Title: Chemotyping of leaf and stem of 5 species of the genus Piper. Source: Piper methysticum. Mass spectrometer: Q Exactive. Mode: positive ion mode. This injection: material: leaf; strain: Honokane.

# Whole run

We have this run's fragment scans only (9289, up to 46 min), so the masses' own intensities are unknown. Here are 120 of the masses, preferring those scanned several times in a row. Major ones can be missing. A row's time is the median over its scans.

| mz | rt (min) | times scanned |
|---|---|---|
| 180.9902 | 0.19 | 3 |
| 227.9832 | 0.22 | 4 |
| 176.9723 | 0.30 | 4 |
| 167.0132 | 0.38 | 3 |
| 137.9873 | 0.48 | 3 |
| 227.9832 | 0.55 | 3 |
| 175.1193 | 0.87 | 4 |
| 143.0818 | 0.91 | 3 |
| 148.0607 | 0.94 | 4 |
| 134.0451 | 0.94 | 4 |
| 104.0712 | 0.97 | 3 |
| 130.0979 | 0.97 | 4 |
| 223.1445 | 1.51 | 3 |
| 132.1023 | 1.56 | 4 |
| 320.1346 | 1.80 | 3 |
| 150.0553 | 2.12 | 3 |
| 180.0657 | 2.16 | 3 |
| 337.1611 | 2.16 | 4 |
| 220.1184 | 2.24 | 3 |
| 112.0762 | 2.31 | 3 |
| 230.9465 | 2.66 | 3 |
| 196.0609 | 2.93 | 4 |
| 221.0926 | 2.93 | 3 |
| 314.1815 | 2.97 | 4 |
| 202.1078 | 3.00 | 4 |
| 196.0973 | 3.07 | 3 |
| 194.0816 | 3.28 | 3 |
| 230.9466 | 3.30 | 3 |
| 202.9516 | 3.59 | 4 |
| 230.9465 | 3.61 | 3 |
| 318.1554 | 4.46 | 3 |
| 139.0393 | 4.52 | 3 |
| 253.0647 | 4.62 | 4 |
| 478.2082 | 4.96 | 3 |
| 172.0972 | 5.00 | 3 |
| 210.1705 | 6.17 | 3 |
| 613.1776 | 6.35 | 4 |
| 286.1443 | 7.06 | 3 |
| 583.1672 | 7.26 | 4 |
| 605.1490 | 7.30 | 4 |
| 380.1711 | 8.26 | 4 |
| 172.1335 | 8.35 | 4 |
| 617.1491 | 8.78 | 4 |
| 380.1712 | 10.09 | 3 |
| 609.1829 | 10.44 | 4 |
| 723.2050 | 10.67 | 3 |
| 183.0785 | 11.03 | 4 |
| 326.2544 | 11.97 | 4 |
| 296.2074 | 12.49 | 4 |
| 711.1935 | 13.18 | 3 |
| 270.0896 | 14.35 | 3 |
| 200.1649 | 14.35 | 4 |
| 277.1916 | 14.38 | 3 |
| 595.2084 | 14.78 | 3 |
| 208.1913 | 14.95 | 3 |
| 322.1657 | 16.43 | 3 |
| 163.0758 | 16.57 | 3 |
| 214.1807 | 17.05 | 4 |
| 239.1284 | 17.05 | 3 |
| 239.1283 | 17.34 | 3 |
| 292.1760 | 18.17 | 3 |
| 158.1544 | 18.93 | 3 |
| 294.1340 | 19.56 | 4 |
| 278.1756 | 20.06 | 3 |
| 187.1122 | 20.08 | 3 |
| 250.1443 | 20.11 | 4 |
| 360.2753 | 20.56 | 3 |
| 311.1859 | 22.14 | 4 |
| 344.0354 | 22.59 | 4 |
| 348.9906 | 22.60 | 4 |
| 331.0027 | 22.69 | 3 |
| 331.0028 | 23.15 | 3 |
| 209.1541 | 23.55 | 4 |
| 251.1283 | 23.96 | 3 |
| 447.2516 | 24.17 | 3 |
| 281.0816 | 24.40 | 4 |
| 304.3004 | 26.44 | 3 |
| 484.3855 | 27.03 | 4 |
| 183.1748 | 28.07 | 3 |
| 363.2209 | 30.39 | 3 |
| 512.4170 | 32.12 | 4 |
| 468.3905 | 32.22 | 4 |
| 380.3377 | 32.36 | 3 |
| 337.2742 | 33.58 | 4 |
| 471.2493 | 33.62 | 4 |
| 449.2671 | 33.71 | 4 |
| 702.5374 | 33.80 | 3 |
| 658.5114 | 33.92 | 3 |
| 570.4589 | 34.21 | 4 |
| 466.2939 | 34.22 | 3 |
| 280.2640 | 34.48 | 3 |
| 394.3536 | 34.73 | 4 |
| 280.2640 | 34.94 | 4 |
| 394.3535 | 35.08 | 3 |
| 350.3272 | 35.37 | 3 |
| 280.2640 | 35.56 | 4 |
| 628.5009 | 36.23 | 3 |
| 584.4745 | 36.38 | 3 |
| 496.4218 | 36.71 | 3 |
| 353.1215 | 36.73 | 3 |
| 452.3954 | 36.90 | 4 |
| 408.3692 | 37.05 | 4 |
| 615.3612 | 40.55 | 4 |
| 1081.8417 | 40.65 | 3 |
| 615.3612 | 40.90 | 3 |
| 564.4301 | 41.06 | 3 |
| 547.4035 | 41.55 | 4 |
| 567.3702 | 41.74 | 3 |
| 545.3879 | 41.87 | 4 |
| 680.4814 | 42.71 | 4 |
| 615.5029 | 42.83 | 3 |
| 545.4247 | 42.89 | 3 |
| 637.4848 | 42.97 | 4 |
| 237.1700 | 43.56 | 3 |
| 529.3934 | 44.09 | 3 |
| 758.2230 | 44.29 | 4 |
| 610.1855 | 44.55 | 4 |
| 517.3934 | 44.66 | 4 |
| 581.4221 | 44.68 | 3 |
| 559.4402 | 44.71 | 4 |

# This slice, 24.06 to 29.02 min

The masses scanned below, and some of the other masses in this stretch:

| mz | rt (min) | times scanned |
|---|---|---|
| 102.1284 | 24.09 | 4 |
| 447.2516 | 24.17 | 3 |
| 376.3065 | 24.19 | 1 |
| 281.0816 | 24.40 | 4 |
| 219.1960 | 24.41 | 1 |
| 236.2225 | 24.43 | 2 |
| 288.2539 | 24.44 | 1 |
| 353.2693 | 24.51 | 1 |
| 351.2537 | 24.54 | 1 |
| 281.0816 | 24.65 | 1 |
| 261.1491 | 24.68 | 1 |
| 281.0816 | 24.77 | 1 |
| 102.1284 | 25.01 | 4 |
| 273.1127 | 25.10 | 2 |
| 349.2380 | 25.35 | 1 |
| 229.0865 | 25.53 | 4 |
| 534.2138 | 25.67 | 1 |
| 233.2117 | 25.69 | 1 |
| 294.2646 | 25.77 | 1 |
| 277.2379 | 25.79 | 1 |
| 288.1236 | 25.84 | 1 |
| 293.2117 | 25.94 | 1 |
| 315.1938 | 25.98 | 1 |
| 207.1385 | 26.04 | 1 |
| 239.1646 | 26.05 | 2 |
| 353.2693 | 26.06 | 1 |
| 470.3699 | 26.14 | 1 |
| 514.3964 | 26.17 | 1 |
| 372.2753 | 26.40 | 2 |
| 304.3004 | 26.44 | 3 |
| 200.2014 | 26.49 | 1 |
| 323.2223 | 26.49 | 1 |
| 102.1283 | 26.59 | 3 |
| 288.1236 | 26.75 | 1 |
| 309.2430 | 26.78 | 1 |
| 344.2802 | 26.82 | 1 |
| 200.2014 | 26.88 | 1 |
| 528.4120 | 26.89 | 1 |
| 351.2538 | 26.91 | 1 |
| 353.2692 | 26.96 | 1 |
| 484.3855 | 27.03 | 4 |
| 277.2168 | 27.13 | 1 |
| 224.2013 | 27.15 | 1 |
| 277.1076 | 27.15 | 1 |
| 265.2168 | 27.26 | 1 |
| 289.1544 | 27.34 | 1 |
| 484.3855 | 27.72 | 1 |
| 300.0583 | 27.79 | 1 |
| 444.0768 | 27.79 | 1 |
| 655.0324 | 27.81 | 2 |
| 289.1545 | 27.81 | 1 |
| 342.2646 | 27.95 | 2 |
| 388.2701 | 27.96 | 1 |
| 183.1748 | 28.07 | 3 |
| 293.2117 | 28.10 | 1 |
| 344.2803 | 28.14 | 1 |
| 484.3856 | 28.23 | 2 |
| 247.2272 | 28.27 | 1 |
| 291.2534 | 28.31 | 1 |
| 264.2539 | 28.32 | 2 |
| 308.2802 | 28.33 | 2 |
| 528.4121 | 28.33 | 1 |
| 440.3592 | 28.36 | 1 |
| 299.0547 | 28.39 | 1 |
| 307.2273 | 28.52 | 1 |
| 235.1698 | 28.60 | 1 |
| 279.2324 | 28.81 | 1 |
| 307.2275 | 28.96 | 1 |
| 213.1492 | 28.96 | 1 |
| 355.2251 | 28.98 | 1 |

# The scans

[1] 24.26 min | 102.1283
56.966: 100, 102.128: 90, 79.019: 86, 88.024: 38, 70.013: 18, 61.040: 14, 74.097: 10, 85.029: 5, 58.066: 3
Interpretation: Tentative composition C6H16N+. This spectrum alone may not be enough to confirm it. Some main peaks are unassigned, so the spectrum may be mixed.

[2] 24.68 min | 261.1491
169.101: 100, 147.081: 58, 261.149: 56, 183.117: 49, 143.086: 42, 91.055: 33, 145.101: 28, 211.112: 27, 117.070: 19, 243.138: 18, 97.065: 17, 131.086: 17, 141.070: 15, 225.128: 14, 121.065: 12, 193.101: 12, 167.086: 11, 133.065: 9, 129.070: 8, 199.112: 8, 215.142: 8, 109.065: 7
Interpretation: Assigned ions: 183.117 C14H15+, 169.101 C13H13+, 147.081 C10H11O+, 143.086 C11H11+. Composition C16H21O3+; not identified further.

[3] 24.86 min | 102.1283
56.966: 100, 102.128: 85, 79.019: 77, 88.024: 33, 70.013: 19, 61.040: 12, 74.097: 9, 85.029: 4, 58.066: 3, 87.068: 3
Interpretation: Tentative composition C6H16N+. This spectrum alone may not be enough to confirm it. Some main peaks are unassigned, so the spectrum may be mixed.

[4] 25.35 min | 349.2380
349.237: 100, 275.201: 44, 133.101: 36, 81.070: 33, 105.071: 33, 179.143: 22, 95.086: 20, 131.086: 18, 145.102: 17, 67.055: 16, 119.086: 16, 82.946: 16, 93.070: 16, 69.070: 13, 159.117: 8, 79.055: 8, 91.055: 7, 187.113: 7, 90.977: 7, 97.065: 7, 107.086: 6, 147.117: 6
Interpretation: Composition C21H33O4+; not identified further.

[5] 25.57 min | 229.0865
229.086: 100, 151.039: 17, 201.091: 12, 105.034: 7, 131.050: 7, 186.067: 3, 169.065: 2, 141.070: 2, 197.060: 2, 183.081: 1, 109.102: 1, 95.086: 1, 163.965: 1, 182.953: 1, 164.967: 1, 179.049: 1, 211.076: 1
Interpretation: Composition C14H13O3+; not identified further. Likely class: Kavalactones.

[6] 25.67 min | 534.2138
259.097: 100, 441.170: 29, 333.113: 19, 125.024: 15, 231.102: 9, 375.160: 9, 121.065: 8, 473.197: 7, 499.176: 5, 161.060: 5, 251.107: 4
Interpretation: Composition C30H32NO8+; not identified further.

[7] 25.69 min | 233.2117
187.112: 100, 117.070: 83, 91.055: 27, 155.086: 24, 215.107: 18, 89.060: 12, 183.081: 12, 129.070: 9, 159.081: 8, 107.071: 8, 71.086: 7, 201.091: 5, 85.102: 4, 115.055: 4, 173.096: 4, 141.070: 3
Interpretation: Tentative composition C13H29O3+. This spectrum alone may not be enough to confirm it.

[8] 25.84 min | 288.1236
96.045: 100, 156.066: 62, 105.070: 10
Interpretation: [M+H]+ of C16H17NO4, probably Pipermethystine, CC(=O)OC1C=CC(=O)N(C(=O)CCc2ccccc2)C1. Likely class: Pyridines and derivatives.
Chance of each structure for C16H17NO4 [M+H]+:
- Pipermethystine, CC(=O)OC1C=CC(=O)N(C(=O)CCc2ccccc2)C1, p=79%
- something else, p=21%

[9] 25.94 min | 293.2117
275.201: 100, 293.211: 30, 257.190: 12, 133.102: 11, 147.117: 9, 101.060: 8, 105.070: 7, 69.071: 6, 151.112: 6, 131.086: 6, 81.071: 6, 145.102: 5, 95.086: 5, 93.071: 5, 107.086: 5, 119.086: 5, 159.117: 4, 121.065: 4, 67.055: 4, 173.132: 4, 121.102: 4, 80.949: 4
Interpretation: Composition C18H29O3+; not identified further.

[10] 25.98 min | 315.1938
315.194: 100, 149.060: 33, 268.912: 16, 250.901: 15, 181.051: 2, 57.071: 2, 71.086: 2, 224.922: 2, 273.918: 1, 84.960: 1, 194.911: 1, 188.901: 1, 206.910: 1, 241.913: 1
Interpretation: C18H28NaO3+; most likely C18H28O3 as [M+Na]+. No structure assigned. Another ion of the same compound would help confirm this.

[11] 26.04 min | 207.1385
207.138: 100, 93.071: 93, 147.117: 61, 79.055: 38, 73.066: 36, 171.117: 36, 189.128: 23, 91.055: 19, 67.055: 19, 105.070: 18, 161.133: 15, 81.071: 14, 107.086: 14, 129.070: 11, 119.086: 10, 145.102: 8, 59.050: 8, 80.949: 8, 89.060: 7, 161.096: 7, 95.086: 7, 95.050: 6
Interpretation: Composition C13H19O2+; not identified further.

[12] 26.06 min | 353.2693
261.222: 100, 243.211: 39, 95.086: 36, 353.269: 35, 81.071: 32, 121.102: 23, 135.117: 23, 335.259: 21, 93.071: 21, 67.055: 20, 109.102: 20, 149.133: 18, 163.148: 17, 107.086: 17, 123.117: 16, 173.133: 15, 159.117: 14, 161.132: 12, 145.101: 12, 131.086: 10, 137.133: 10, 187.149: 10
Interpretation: Peaks explained: 261.222 C18H29O+, 243.211 C18H27+, 95.086 C7H11+, 81.071 C6H9+. [M+H]+ of MG 18:3, C21H36O4.

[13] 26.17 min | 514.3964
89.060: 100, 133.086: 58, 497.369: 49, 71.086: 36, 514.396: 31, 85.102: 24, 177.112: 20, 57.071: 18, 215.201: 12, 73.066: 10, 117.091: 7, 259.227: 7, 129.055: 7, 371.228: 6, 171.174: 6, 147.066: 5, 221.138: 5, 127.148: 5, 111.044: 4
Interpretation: C25H56NO9+; most likely C25H52O9 as [M+NH4]+. No structure assigned. Likely class: Organooxygen compounds.
Chance of each structure for C25H52O9 [M+NH4]+:
- CCCCCCCCCOCCOCCOCCOCCOCCOCCOCCOCCO, p=46%
- CC(C)CCCCCCOCCOCCOCCOCCOCCOCCOCCOCCO (in silico), p=3%
- something else, p=51%

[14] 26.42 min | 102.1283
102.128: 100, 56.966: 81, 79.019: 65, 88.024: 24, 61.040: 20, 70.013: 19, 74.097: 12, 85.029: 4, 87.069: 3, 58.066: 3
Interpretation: Losses from the precursor: C2H4 to 74.097. Tentative composition C6H16N+. A better scan would help confirm this. Some main peaks are unassigned, so the spectrum may be mixed.

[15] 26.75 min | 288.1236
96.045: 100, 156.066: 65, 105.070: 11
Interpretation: Peaks explained: 156.066 C7H10NO3+, 96.045 C5H6NO+. [M+H]+ of C16H17NO4, probably Pipermethystine, CC(=O)OC1C=CC(=O)N(C(=O)CCc2ccccc2)C1. Likely class: Pyridines and derivatives.
Chance of each structure for C16H17NO4 [M+H]+:
- Pipermethystine, CC(=O)OC1C=CC(=O)N(C(=O)CCc2ccccc2)C1, p=79%
- something else, p=21%

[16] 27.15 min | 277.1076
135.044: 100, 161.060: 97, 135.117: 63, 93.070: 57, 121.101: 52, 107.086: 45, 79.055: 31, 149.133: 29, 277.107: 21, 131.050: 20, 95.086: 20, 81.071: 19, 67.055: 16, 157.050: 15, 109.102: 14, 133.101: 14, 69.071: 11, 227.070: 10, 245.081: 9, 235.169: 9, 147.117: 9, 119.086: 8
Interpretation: Losses from the precursor: C6H10O4 to 131.050. Tentatively 7,8-dihydromethysticin, COC1=CC(=O)OC(CCc2ccc3c(c2)OCO3)C1 (C15H16O5, [M+H]+).
Chance of each structure for C15H16O5 [M+H]+:
- 7,8-dihydromethysticin, COC1=CC(=O)OC(CCc2ccc3c(c2)OCO3)C1, p=65%
- something else, p=35%

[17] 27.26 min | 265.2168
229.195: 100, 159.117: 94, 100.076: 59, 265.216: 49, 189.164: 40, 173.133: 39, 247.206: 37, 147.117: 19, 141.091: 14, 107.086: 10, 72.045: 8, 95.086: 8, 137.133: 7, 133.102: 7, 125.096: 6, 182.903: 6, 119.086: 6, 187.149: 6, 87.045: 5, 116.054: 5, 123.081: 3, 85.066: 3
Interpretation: Assigned ions: 247.206 C17H27O+, 229.195 C17H25+, 189.164 C14H21+, 147.117 C11H15+. Composition C17H29O2+; not identified further.

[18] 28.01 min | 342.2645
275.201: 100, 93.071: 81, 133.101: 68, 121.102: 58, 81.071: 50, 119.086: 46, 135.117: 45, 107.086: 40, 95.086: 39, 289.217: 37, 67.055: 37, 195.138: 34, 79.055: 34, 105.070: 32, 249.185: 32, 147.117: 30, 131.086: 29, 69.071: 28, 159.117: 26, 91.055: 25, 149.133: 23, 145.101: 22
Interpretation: Assigned product ions: 275.201 C18H27O2+, 133.101 C10H13+, 121.102 C9H13+, 93.071 C7H9+. C19H36NO4+; most likely C19H32O4 as [M+NH4]+. No structure assigned.

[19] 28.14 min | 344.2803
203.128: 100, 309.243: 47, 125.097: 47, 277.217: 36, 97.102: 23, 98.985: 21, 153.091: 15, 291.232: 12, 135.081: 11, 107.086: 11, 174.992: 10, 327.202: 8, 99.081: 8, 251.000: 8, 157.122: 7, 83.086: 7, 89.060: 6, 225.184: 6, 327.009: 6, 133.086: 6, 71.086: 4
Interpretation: Fragments: 309.243 C19H33O3+, 203.128 C10H19O4+, 125.097 C8H13O+. Composition C19H38NO4+; not identified further.

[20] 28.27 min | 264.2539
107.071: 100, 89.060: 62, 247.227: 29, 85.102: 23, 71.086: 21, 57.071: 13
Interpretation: Assigned ions: 247.227 C14H31O3+, 107.071 C4H11O3+, 85.102 C6H13+. C14H34NO3+; most likely C14H30O3 as [M+NH4]+. No structure assigned.
Chance of each structure for C14H30O3 [M+NH4]+:
- 2-(2-decoxyethoxy)ethanol, CCCCCCCCCCOCCOCCO, p=24%
- 2-[2-(8-methylnonoxy)ethoxy]ethanol, CC(C)CCCCCCCOCCOCCO, p=8%
- 2-[2-(7-methylnonoxy)ethoxy]ethanol, CCC(C)CCCCCCOCCOCCO, p=4%
- something else, p=64%

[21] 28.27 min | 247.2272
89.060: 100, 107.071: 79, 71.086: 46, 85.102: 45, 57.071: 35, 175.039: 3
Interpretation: Comes out with scan 20, and the two masses fit one molecule, C14H30O3, as [M+NH4]+ there and [M+H]+ here. [M+H]+ of C14H30O3; a weak lead is 2-(2-decoxyethoxy)ethanol, CCCCCCCCCCOCCOCCO or something close to it.

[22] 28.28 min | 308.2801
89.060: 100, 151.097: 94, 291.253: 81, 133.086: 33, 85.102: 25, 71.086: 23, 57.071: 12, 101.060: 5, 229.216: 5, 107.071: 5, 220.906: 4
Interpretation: Fragment formulas: 291.253 C16H35O4+, 151.097 C6H15O4+. C16H38NO4+; most likely C16H34O4 as [M+NH4]+. No structure assigned. Likely class: Organooxygen compounds.
Chance of each structure for C16H34O4 [M+NH4]+:
- 2-[2-(2-decoxyethoxy)ethoxy]ethanol, CCCCCCCCCCOCCOCCOCCO, p=49%
- 2-[2-[2-(8-methylnonoxy)ethoxy]ethoxy]ethanol, CC(C)CCCCCCCOCCOCCOCCO, p=14%
- 2-[2-[2-(3-methylnonoxy)ethoxy]ethoxy]ethanol, CCCCCCC(C)CCOCCOCCOCCO, p=6%
- 2-[2-[2-(7-methylnonoxy)ethoxy]ethoxy]ethanol, CCC(C)CCCCCCOCCOCCOCCO, p=4%
- something else, p=27%

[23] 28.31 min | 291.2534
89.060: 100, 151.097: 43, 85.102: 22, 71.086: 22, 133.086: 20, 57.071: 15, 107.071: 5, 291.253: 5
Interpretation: Elutes with scan 22, and together they fit one molecule, C16H34O4, as [M+NH4]+ there and [M+H]+ here. Likely 2-[2-(2-decoxyethoxy)ethoxy]ethanol, CCCCCCCCCCOCCOCCOCCO or a close isomer (C16H34O4, [M+H]+). Likely class: Organooxygen compounds.

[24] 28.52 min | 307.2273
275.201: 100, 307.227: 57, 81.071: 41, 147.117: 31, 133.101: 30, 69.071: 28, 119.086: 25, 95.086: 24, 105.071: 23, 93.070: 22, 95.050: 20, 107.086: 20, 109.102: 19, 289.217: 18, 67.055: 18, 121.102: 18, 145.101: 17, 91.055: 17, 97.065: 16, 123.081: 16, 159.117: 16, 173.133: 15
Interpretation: Composition C19H31O3+; not identified further.

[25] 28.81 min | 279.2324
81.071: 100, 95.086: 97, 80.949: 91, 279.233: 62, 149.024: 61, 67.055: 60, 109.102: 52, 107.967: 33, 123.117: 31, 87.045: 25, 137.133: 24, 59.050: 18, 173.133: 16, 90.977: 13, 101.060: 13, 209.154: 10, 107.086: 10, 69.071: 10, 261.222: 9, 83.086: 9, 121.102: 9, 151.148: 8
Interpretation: Composition C18H31O2+; not identified further. Likely class: Fatty Acyls.

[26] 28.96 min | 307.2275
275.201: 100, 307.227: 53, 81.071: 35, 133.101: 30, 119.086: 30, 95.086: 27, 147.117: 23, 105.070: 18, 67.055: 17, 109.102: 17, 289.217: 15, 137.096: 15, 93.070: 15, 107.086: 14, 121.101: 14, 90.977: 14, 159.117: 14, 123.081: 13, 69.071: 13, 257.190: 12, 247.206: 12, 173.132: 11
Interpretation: Composition C19H31O3+; not identified further.

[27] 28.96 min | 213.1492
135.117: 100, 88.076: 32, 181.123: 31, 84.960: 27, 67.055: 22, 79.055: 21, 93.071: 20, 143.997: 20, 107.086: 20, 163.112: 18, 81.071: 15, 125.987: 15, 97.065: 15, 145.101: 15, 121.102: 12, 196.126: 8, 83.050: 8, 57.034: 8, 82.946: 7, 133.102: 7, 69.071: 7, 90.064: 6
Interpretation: Losses from the precursor: CH4O to 181.123. Fragment formulas: 181.123 C11H17O2+, 135.117 C10H15+. C12H21O3+; most likely C12H20O3 as [M+H]+. No structure assigned.

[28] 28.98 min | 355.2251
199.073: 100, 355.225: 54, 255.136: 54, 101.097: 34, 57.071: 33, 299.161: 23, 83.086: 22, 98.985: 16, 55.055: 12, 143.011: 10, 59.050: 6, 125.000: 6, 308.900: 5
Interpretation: C16H36O6P+; most likely C16H35O6P as [M+H]+. No structure assigned.
Chance of each structure for C16H35O6P [M+H]+:
- CCCCOCCOP(=O)(OCCCC)OCCOCCCC (in silico), p=22%
- something else, p=78%

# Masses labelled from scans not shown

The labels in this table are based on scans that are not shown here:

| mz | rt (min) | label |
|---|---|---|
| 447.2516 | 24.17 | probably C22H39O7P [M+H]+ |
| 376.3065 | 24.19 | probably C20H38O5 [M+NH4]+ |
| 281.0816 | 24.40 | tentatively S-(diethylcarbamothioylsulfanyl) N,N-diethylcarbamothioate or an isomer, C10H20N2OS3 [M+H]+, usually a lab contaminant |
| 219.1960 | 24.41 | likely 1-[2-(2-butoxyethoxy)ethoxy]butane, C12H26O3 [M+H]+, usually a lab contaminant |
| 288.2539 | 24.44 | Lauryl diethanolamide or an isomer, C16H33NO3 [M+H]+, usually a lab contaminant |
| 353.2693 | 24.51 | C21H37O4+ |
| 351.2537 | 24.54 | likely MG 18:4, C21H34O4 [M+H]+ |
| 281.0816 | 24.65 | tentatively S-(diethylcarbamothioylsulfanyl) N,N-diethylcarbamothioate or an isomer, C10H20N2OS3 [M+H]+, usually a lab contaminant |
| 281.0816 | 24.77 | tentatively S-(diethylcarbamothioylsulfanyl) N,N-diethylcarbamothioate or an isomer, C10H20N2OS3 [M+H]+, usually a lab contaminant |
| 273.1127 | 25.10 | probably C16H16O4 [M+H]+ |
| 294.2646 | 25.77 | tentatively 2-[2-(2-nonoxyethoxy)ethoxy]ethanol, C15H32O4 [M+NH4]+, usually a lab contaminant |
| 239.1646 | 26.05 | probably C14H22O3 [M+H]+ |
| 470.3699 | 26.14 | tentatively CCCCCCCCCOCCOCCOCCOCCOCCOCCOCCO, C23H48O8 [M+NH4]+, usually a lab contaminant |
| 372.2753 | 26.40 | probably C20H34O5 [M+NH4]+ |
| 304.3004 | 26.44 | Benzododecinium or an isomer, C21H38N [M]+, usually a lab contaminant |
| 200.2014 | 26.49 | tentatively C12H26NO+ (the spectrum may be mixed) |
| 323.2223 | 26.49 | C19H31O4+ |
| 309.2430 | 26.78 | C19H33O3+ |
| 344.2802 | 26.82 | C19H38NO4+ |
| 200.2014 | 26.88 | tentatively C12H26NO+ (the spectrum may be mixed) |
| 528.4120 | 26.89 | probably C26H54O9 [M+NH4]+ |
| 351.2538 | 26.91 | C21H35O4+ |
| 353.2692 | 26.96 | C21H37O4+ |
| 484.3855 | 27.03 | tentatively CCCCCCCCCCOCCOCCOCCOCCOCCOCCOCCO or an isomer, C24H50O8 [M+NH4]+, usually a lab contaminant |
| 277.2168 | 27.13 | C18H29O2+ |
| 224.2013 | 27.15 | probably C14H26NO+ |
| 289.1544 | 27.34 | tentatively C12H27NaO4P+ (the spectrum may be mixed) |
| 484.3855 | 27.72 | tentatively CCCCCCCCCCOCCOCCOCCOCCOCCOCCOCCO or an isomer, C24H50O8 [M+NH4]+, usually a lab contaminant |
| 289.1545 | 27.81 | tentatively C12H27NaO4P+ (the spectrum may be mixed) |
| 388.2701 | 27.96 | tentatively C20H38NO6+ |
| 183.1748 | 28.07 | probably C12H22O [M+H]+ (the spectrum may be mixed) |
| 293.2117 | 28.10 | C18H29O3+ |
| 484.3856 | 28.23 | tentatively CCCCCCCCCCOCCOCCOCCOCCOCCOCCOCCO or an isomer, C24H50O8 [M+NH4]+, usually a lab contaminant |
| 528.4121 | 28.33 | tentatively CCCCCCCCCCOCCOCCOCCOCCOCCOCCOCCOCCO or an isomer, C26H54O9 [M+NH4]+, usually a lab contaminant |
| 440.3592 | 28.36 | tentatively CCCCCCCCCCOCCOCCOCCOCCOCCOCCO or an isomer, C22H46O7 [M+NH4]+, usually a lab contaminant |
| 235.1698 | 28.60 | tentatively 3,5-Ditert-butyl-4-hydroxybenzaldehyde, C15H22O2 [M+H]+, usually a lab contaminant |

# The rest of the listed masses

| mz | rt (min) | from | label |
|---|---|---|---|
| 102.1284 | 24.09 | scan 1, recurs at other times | tentatively C6H16N+ (the spectrum may be mixed) (perhaps background, or a peak's tail) |
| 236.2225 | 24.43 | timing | probably [M+NH4]+ of the molecule that gives 219.1960 (likely 1-[2-(2-butoxyethoxy)ethoxy]butane), usually a lab contaminant |
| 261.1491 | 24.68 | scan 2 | C16H21O3+ |
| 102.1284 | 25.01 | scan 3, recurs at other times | tentatively C6H16N+ (the spectrum may be mixed) (perhaps background, or a peak's tail) |
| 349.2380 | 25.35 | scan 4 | C21H33O4+ |
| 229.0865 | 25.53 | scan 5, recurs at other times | C14H13O3+ (perhaps background, or a peak's tail) |
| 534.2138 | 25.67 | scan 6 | C30H32NO8+ |
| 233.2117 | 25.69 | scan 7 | tentatively C13H29O3+ |
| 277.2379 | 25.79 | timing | probably [M+H]+ of the molecule that gives 294.2646 (tentatively 2-[2-(2-nonoxyethoxy)ethoxy]ethanol), usually a lab contaminant |
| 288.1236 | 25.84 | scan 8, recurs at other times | likely Pipermethystine, C16H17NO4 [M+H]+ (perhaps background, or a peak's tail) |
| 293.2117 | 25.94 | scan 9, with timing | probably [M+H]+ of the molecule that gives 315.1938 (C18H28O3) |
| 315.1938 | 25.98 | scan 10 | probably C18H28O3 [M+Na]+ |
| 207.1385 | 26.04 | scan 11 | C13H19O2+ |
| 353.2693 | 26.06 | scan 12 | MG 18:3, C21H36O4 [M+H]+ |
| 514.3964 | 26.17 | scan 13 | probably C25H52O9 [M+NH4]+ |
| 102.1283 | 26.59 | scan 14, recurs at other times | tentatively C6H16N+ (the spectrum may be mixed) (perhaps background, or a peak's tail) |
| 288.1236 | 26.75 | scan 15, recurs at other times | likely Pipermethystine, C16H17NO4 [M+H]+ (perhaps background, or a peak's tail) |
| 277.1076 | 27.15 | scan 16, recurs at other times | tentatively 7,8-dihydromethysticin, C15H16O5 [M+H]+ (perhaps background, or a peak's tail) |
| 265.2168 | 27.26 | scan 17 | C17H29O2+ |
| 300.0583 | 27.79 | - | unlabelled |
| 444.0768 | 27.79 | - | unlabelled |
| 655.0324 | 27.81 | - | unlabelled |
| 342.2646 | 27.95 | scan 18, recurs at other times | probably C19H32O4 [M+NH4]+ (perhaps background, or a peak's tail) |
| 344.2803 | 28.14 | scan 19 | C19H38NO4+ |
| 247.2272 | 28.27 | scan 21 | tentatively 2-(2-decoxyethoxy)ethanol or an isomer, C14H30O3 [M+H]+, usually a lab contaminant |
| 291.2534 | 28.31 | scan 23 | likely 2-[2-(2-decoxyethoxy)ethoxy]ethanol or an isomer, C16H34O4 [M+H]+, usually a lab contaminant |
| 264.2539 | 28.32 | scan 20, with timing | probably [M+NH4]+ of the molecule that gives 247.2272 (tentatively 2-(2-decoxyethoxy)ethanol or an isomer), usually a lab contaminant |
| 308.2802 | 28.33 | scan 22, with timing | probably [M+NH4]+ of the molecule that gives 291.2534 (likely 2-[2-(2-decoxyethoxy)ethoxy]ethanol or an isomer), usually a lab contaminant |
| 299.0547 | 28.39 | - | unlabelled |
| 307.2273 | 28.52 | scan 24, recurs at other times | C19H31O3+ (perhaps background, or a peak's tail) |
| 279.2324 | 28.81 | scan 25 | C18H31O2+ |
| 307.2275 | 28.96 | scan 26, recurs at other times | C19H31O3+ (perhaps background, or a peak's tail) |
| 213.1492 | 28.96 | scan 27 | probably C12H20O3 [M+H]+ |
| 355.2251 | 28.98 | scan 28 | probably C16H35O6P [M+H]+ |

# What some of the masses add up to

- At 24.41 min, 2 masses probably come from one molecule, likely 1-[2-(2-butoxyethoxy)ethoxy]butane (C12H26O3), usually a lab contaminant: 219.1960 [M+H]+ and 236.2225 [M+NH4]+.
- At 25.77 min, 2 masses probably come from one molecule, tentatively 2-[2-(2-nonoxyethoxy)ethoxy]ethanol (C15H32O4), usually a lab contaminant: 294.2646 [M+NH4]+ and 277.2379 [M+H]+.
- At 25.98 min, 2 masses probably come from one molecule, C18H28O3: 315.1938 [M+Na]+ and 293.2117 [M+H]+.
- At 28.27 min, 2 masses probably come from one molecule, tentatively 2-(2-decoxyethoxy)ethanol or an isomer (C14H30O3), usually a lab contaminant: 247.2272 [M+H]+ and 264.2539 [M+NH4]+.
- At 28.31 min, 2 masses probably come from one molecule, likely 2-[2-(2-decoxyethoxy)ethoxy]ethanol or an isomer (C16H34O4), usually a lab contaminant: 291.2534 [M+H]+ and 308.2802 [M+NH4]+.